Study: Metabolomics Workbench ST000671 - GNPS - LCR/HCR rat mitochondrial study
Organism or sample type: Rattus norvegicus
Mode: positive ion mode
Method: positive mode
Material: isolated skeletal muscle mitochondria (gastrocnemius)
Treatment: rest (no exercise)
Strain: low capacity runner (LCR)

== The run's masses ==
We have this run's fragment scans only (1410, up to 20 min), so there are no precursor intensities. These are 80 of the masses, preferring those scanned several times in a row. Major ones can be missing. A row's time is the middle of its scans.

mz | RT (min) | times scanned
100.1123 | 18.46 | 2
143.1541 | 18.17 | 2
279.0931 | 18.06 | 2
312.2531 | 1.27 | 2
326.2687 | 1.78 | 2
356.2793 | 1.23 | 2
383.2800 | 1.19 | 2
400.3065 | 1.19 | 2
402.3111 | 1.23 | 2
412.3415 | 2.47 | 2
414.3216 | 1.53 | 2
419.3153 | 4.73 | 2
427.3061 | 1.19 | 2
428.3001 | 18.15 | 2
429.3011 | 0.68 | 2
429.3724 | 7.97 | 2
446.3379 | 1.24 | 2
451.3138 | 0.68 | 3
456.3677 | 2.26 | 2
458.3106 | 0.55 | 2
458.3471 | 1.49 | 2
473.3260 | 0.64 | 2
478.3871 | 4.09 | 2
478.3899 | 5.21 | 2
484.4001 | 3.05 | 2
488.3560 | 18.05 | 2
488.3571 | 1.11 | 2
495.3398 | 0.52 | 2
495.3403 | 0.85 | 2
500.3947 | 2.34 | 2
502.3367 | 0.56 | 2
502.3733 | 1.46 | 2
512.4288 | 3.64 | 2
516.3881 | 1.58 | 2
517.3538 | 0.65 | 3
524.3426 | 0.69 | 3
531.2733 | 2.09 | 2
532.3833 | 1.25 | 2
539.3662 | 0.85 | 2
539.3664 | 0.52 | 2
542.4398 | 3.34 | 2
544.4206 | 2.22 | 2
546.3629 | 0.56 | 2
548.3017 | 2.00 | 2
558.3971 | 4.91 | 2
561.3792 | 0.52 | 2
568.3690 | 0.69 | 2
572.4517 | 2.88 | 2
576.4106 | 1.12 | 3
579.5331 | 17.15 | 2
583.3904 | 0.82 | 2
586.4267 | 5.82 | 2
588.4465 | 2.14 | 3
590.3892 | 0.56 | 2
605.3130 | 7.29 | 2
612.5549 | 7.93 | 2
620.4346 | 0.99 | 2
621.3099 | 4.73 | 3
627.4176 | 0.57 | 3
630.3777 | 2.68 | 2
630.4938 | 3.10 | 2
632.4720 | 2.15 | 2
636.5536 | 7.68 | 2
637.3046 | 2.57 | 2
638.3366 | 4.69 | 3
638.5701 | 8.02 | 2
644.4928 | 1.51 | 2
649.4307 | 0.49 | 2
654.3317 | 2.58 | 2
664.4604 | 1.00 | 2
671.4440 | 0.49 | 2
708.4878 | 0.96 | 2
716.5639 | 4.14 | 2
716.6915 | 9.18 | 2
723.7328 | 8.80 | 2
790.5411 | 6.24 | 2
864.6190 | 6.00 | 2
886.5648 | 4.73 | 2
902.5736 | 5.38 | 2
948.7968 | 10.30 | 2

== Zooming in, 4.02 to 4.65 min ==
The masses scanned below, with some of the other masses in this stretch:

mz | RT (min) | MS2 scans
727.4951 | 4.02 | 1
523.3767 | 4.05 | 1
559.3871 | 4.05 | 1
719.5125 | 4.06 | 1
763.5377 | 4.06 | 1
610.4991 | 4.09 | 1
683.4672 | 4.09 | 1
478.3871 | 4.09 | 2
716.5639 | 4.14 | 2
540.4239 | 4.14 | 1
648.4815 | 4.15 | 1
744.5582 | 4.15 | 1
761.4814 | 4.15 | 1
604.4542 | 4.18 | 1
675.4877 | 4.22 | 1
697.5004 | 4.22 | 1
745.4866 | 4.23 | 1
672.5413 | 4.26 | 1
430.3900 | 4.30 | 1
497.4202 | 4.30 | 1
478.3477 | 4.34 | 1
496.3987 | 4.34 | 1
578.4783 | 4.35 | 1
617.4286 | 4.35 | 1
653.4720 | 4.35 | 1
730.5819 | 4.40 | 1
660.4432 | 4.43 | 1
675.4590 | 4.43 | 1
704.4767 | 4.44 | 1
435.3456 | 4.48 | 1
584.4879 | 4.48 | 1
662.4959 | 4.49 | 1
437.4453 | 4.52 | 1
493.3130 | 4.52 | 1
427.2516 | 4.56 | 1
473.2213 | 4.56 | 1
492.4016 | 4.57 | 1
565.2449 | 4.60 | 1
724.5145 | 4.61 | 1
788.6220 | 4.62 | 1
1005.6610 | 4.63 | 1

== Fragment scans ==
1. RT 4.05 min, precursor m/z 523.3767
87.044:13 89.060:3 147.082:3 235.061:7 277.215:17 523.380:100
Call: By mass alone: 89.060 C4H9O2+, 87.044 C4H7O2+. No formula scored well. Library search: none.

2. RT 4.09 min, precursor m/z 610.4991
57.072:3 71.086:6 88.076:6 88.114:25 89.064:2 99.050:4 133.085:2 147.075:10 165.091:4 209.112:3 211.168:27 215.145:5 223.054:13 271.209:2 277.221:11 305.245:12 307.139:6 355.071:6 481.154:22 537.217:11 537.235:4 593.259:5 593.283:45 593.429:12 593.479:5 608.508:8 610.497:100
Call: By mass alone: 88.076 C4H10NO+, 71.086 C5H11+. No formula scored well. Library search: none.

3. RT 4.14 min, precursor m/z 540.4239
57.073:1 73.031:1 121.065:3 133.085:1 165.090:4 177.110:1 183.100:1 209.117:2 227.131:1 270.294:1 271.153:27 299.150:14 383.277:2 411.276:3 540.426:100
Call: Ranked ion formulas (unconfirmed): C31H58NO6+, score 0.81. Assuming C31H58NO6+: fragment formulas: 411.276 C23H39O6+, 383.277 C22H39O5+, 299.150 C15H23O6+, 271.153 C14H23O5+, 209.117 C12H17O3+, 165.090 C10H13O2+, 121.065 C8H9O+. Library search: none.

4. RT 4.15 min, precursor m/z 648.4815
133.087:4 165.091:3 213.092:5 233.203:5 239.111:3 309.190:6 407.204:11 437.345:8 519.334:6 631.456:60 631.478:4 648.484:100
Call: Neutral losses: NH3 to 631.456. Ranked ion formulas (unconfirmed): C38H66NO7+, score 0.84. Top candidate: [M+NH4]+ of C38H62O7. Assuming C38H66NO7+: fragment formulas: 631.456 C38H63O7+, 519.334 C30H47O7+, 437.345 C23H49O7+, 407.204 C22H31O7+, 309.190 C14H29O7+, 239.111 C9H19O7+, 213.092 C14H13O2+, 165.091 C10H13O2+. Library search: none.

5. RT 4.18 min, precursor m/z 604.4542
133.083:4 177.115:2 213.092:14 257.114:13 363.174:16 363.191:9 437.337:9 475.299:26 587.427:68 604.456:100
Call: Neutral losses: NH3 to 587.427. Ranked ion formulas (unconfirmed): C31H62N3O8+, score 0.09. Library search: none.

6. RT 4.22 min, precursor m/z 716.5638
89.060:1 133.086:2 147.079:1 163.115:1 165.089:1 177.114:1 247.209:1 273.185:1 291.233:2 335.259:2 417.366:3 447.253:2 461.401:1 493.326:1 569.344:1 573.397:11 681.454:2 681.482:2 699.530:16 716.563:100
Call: Tentative composition C40H78NO9+. The call may need more than this one scan.

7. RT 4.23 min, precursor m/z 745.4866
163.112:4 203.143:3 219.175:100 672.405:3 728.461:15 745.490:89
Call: Tentatively CC(C)(C)c1cc(Cn2c(=O)n(Cc3cc(C(C)(C)C)c(O)c(C(C)(C)C)c3)c(=O)n(Cc3cc(C(C)(C)C)c(O)c(C(C)(C)C)c3)c2=O)ccc1O (C44H61N3O6, [M+NH4]+).
Structure candidates for C44H61N3O6 [M+NH4]+, most likely first: 67% CC(C)(C)c1cc(Cn2c(=O)n(Cc3cc(C(C)(C)C)c(O)c(C(C)(C)C)c3)c(=O)n(Cc3cc(C(C)(C)C)c(O)c(C(C)(C)C)c3)c2=O)ccc1O; 33% not listed
Assigned peaks: m/z 163.112 C11H15O+; m/z 219.175 C15H23O+; m/z 728.461 C44H62N3O6+ (NH3 lost); m/z 745.490 precursor

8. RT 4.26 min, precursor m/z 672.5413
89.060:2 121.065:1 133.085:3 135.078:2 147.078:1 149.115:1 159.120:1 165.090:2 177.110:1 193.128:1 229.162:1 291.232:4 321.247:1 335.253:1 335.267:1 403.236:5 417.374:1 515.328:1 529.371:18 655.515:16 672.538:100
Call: Tentative composition C38H74NO8+.
Assigned peaks: m/z 165.090 C10H13O2+; m/z 291.232 C19H31O2+; m/z 403.236 C20H35O8+; m/z 529.371 C29H53O8+ (C9H21N lost); m/z 655.515 C38H71O8+ (NH3 lost); m/z 672.538 precursor

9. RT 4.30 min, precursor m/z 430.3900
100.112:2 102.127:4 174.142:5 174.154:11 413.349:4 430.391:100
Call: By mass alone: 102.127 C6H16N+, 100.112 C6H14N+. No formula scored well. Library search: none.

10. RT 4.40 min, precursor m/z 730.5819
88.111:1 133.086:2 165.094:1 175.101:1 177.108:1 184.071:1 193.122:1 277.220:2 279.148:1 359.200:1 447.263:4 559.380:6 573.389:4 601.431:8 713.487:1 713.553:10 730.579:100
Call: Neutral losses: NH3 to 713.553. By mass alone: 88.111 C5H14N+. No formula scored well. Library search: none.

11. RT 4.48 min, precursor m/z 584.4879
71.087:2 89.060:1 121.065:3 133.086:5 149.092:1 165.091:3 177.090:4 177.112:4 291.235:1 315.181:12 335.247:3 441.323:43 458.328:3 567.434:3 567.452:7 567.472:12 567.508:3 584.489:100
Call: Ranked ion formulas (unconfirmed): C34H66NO6+, score 0.73. Assuming C34H66NO6+: fragment formulas: 441.323 C25H45O6+, 315.181 C16H27O6+, 177.090 C11H13O2+, 165.091 C10H13O2+, 121.065 C8H9O+. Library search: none.

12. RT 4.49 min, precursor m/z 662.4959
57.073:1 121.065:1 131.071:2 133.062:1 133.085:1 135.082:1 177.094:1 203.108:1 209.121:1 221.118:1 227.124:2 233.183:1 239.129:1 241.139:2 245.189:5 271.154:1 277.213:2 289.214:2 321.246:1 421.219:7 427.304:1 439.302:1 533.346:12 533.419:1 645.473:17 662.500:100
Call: Neutral losses: NH3 to 645.473. By mass alone: 131.071 C6H11O3+. No formula scored well. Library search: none.

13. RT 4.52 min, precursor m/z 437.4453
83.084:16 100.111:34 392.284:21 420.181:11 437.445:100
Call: Tentative composition C28H57N2O+. A better scan would help confirm this.

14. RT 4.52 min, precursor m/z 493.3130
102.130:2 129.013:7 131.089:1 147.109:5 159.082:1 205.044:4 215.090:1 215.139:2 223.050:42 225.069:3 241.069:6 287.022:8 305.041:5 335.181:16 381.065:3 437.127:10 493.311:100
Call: Tentative composition C26H46NaO7+. Another ion of the same compound would help confirm this.

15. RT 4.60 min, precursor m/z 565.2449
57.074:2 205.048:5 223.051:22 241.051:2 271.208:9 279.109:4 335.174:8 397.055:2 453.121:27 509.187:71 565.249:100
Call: Tentative composition C29H43O7P2+.
Assigned peaks: m/z 453.121 C21H27O7P2+ (C8H16 lost); m/z 509.187 C25H35O7P2+ (C4H8 lost); m/z 565.249 precursor

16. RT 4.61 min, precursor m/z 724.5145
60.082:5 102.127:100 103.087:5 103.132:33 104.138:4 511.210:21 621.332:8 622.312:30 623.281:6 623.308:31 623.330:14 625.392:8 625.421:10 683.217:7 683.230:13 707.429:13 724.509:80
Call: By mass alone: 103.087 C4H11N2O+, 102.127 C6H16N+. No formula scored well. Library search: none.

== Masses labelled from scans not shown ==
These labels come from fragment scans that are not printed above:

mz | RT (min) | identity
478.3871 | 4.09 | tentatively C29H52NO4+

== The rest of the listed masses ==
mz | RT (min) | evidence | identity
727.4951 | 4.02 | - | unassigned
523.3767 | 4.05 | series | probably a PEG-type polymer or detergent, in a series 44.026 Da apart in neutral mass
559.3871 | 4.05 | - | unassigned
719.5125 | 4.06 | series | probably a PEG-type polymer or detergent, in a series 44.026 Da apart in neutral mass
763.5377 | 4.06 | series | probably a PEG-type polymer or detergent, in a series 44.026 Da apart in neutral mass
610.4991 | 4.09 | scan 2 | unassigned
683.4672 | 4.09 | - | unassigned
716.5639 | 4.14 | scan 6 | tentatively C40H78NO9+
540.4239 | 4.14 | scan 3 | unassigned
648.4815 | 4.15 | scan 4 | unassigned
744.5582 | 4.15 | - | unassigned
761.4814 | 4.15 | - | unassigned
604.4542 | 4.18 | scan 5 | unassigned
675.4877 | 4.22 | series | probably a PEG-type polymer or detergent, in a series 44.026 Da apart in neutral mass
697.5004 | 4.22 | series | probably a PEG-type polymer or detergent, in a series 44.026 Da apart in neutral mass
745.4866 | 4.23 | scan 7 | tentatively CC(C)(C)c1cc(Cn2c(=O)n(Cc3cc(C(C)(C)C)c(O)c(C(C)(C)C)c3)c(=O)n(Cc3cc(C(C)(C)C)c(O)c(C(C)(C)C)c3)c2=O)ccc1O, C44H61N3O6 [M+NH4]+, usually a lab contaminant
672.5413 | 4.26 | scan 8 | tentatively C38H74NO8+
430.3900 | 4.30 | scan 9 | unassigned
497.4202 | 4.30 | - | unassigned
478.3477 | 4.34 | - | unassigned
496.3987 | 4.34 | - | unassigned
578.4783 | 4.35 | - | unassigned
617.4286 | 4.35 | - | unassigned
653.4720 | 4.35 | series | probably a PEG-type polymer or detergent, in a series 44.026 Da apart in neutral mass
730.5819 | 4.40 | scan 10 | unassigned
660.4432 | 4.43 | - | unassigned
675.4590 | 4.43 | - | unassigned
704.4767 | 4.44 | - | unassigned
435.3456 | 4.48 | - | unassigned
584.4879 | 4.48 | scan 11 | unassigned
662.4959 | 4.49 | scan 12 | unassigned
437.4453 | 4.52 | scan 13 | tentatively C28H57N2O+
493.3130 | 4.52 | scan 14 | tentatively C26H46NaO7+
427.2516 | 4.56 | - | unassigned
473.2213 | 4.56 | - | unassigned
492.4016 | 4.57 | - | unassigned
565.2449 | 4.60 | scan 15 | tentatively C29H43O7P2+
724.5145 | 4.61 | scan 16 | unassigned
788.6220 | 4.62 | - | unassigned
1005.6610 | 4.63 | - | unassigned